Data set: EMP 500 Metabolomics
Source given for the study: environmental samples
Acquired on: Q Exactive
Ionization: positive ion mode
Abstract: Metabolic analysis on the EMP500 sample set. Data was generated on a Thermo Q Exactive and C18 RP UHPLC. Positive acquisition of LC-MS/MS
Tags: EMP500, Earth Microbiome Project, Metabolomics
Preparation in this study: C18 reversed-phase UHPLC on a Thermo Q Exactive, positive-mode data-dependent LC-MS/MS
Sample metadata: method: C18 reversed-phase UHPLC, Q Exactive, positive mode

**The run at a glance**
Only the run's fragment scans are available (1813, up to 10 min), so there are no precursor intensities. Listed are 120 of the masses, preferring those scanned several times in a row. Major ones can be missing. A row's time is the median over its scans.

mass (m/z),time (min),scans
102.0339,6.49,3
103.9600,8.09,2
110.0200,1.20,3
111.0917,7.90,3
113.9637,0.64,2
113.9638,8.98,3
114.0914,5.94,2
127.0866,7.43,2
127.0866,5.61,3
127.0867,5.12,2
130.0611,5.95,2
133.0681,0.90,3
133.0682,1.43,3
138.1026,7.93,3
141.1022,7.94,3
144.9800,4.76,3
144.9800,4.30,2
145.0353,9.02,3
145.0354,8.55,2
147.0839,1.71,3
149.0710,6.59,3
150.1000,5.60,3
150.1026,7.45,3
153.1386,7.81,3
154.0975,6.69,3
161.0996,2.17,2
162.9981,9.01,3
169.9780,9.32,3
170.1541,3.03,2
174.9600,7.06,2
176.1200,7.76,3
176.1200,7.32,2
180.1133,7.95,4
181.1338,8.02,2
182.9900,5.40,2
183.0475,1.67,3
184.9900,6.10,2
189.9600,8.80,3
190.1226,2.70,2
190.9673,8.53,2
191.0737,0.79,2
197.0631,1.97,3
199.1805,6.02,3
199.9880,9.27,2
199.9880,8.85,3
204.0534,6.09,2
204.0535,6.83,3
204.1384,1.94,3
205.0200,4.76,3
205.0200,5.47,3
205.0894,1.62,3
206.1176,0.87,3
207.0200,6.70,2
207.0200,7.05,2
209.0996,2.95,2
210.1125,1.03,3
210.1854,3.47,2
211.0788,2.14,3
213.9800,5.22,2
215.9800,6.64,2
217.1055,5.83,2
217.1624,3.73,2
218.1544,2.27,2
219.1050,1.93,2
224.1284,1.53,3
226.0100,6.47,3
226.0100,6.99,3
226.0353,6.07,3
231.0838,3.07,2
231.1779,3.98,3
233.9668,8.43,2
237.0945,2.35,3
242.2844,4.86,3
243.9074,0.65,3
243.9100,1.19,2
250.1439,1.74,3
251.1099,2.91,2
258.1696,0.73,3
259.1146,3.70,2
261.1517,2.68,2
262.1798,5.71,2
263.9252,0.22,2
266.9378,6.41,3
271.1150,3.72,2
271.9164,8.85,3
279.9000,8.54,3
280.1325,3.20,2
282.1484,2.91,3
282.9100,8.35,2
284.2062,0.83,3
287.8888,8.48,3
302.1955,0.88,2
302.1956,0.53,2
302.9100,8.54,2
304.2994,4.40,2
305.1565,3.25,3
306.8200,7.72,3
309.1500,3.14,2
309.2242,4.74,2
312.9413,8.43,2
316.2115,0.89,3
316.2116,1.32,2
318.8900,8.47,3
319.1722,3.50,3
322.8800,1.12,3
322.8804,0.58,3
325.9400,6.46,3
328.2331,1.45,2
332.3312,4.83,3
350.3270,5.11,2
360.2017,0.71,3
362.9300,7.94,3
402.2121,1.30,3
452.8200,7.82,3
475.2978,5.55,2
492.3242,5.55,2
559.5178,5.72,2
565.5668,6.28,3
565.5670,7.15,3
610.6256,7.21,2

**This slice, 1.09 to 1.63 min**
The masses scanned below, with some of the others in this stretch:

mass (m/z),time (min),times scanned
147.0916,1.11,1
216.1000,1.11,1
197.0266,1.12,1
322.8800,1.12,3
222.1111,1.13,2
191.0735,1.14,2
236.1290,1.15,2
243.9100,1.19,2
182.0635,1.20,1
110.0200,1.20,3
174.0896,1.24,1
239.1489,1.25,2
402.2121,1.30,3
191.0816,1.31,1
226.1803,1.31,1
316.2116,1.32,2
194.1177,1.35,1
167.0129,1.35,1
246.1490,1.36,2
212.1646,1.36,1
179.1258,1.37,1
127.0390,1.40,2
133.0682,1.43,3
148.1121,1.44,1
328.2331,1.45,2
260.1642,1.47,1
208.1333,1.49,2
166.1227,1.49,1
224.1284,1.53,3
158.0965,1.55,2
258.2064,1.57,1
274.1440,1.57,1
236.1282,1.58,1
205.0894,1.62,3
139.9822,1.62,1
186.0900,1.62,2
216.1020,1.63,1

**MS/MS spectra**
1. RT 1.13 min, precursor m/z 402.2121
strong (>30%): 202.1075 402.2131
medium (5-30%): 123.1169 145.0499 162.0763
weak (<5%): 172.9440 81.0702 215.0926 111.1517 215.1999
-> Ion C19H32NO8+, likely [M+H]+ of C19H31NO8; structure open.
Structure candidates for C19H31NO8 [M+H]+, most likely first: CC1(C)CC(OC(=O)CCC(=O)O)CC(C)(C)N1CCOC(=O)CCC(=O)O (in silico): 0.22 | not listed: 0.78
Peaks: 402.2131: C19H32NO8+ (precursor) | 202.1075: C9H16NO4+ | 162.0763: C6H12NO4+ | 145.0499: C6H9O4+ | 123.1169: C9H15+ | 81.0702: C6H9+

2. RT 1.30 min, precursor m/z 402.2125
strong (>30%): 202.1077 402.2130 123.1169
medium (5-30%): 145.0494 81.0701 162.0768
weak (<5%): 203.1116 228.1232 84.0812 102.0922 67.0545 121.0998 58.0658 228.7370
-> Ion C19H32NO8+, likely [M+H]+ of C19H31NO8; structure open.
Structure candidates for C19H31NO8 [M+H]+, most likely first: CC1(C)CC(OC(=O)CCC(=O)O)CC(C)(C)N1CCOC(=O)CCC(=O)O (in silico): 0.22 | not listed: 0.78
Peaks: 402.2130: C19H32NO8+ (precursor) | 202.1077: C9H16NO4+ | 162.0768: C6H12NO4+ | 145.0494: C6H9O4+ | 123.1169: C9H15+ | 81.0701: C6H9+

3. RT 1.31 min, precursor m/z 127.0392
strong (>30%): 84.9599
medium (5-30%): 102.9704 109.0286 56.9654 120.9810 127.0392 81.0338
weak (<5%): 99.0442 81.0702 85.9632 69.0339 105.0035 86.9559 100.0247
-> Ion formula probably C6H7O3+. Some main peaks are unassigned, so the spectrum may be mixed.

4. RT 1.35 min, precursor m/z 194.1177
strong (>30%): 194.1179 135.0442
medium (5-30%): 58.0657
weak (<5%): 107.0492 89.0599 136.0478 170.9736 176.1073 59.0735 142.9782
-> Ion C11H16NO2+, likely [M]+ of C11H16NO2; structure open.
Structure candidates for C11H16NO2 [M]+, most likely first: (4-carboxyphenyl)methyl-trimethylazanium, C[N+](C)(C)Cc1ccc(C(=O)O)cc1: 0.57 | (3-carboxyphenyl)methyl-trimethylazanium, C[N+](C)(C)Cc1cccc(C(=O)O)c1: 0.06 | not listed: 0.37
Peaks: 194.1179: C11H16NO2+ (precursor) | 135.0442: C8H7O2+ (C3H9N lost) | 107.0492: C7H7O+ (C4H9NO lost) | 58.0657: C3H8N+ (C8H8O2 lost)

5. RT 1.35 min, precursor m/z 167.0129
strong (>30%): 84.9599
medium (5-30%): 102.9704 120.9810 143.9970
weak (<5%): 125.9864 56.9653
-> Likely calcium adduct ion: CaC5H7N2O2+.

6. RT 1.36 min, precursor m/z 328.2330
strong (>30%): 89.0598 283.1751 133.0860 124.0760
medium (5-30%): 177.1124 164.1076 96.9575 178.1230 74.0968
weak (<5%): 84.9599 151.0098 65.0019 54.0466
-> Ion formula probably C14H34NO7+. Likely class: Organooxygen compounds.
Peaks: 283.1751: C12H27O7+ (C2H7N lost) | 178.1230: C11H16NO+ | 177.1124: C8H17O4+ | 164.1076: C10H14NO+ | 133.0860: C6H13O3+ | 89.0598: C4H9O2+ | 65.0019: C4HO+

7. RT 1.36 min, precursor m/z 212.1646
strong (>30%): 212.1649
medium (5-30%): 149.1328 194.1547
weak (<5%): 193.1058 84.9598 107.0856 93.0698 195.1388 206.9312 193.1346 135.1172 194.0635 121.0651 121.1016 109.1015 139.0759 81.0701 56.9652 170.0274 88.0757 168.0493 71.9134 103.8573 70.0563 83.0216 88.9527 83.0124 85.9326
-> The ion is C12H22NO2+.
Peaks: 212.1649: C12H22NO2+ (precursor) | 195.1388: C12H19O2+ (NH3 lost) | 194.1547: C12H20NO+ (H2O lost) | 149.1328: C11H17+ (CH5NO2 lost) | 139.0759: C8H11O2+ (C4H11N lost) | 135.1172: C10H15+ (C2H7NO2 lost) | 121.1016: C9H13+ (C3H9NO2 lost) | 109.1015: C8H13+ (C4H9NO2 lost) | 107.0856: C8H11+ (C4H11NO2 lost) | 93.0698: C7H9+ (C5H13NO2 lost) | 88.0757: C4H10NO+ (C8H12O lost) | 83.0124: C4H3O2+ (C8H19N lost) | 81.0701: C6H9+ (C6H13NO2 lost)

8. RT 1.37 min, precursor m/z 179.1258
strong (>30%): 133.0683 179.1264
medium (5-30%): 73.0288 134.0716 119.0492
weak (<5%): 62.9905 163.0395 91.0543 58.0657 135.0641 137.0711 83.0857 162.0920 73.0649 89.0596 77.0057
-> Ion formula probably C11H16NO+. What was isolated is the M+1 isotope of that ion.

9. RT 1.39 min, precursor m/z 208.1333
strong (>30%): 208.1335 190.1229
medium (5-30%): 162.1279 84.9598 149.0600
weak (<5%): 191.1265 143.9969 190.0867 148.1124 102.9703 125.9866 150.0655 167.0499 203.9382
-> Ion formula probably C12H18NO2+.
Peaks: 208.1335: C12H18NO2+ (precursor) | 190.1229: C12H16NO+ (H2O lost) | 162.1279: C11H16N+ (CH2O2 lost) | 149.0600: C9H9O2+ (C3H9N lost) | 148.1124: C10H14N+ (C2H4O2 lost)

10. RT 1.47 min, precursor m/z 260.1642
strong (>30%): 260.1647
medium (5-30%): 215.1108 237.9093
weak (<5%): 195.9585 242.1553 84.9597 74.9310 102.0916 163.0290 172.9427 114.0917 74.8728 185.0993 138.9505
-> Ion formula probably C16H22NO2+.

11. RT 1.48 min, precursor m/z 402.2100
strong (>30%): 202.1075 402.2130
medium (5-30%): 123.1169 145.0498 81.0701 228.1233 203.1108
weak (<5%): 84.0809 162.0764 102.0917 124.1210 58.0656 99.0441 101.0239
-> Ion C19H32NO8+, likely [M+H]+ of C19H31NO8; structure open.
Structure candidates for C19H31NO8 [M+H]+, most likely first: CC1(C)CC(OC(=O)CCC(=O)O)CC(C)(C)N1CCOC(=O)CCC(=O)O (in silico): 0.22 | not listed: 0.78
Peaks: 402.2130: C19H32NO8+ (precursor) | 228.1233: C11H18NO4+ (C8H14O4 lost) | 202.1075: C9H16NO4+ | 162.0764: C6H12NO4+ | 145.0498: C6H9O4+ | 123.1169: C9H15+ | 102.0917: C5H12NO+ | 84.0809: C5H10N+ | 81.0701: C6H9+

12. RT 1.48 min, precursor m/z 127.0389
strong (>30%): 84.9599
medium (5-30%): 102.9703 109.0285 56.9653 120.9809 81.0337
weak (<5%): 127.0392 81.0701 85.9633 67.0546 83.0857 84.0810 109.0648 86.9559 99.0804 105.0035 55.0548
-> Ion formula probably C6H7O3+. Some main peaks are unassigned, so the spectrum may be mixed.

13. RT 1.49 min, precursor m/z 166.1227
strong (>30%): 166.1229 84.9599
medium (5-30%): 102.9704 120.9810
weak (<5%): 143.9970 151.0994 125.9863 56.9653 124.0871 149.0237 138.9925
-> Ion formula probably C10H16NO+.

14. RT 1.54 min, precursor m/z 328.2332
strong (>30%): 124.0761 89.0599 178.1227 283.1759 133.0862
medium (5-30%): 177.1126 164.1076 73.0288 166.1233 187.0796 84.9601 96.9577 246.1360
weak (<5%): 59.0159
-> Ion formula probably C14H34NO7+. A better scan would help confirm this.
Peaks: 283.1759: C12H27O7+ (C2H7N lost) | 178.1227: C11H16NO+ | 177.1126: C8H17O4+ | 166.1233: C10H16NO+ | 164.1076: C10H14NO+ | 133.0862: C6H13O3+ | 89.0599: C4H9O2+ | 73.0288: C3H5O2+

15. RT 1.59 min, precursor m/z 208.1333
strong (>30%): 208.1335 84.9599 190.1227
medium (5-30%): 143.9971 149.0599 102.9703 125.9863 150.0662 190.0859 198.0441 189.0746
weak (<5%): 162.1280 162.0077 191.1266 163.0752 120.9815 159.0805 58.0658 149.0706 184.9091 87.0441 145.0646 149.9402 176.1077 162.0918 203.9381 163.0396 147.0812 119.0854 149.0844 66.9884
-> The ion is C12H18NO2+. A better scan would help confirm this.

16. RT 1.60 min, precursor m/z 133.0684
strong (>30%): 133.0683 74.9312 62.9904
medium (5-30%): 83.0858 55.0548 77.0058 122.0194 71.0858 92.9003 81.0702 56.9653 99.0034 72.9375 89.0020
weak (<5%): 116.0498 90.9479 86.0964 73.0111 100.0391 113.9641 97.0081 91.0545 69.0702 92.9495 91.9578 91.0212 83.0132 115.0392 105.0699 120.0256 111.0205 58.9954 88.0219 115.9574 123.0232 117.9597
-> Ion formula probably C6H13OS+.

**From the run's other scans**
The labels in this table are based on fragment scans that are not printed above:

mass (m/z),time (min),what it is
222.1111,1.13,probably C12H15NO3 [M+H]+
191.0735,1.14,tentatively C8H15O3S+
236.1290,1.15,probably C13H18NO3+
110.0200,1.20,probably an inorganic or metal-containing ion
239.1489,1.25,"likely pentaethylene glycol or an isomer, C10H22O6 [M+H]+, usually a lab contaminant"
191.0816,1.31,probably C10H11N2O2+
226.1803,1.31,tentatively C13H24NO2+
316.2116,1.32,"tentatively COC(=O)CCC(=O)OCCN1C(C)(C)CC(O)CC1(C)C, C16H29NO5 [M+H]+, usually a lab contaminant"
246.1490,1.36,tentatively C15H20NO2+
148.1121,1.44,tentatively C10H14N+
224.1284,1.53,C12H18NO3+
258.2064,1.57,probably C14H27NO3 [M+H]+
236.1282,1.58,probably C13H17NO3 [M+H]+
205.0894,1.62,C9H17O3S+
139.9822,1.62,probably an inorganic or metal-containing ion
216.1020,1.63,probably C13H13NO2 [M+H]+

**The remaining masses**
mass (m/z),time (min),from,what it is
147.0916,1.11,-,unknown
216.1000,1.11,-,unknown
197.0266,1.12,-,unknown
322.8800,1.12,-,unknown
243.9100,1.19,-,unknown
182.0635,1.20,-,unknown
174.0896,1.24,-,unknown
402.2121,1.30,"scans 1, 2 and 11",probably C19H31NO8 [M+H]+
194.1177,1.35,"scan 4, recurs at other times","probably C11H16NO2 [M]+ (perhaps background, or a peak's tail)"
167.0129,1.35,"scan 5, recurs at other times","probably a calcium adduct ion (perhaps background, or a peak's tail)"
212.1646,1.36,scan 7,C12H22NO2+
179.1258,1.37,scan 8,perhaps an isotope peak of C11H16NO+
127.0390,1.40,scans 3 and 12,tentatively C6H7O3+ (the spectrum may be mixed)
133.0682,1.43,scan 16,tentatively C6H13OS+
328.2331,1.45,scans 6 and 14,tentatively C14H34NO7+
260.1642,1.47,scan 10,tentatively C16H22NO2+
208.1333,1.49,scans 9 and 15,tentatively C12H18NO2+
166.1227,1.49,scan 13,tentatively C10H16NO+
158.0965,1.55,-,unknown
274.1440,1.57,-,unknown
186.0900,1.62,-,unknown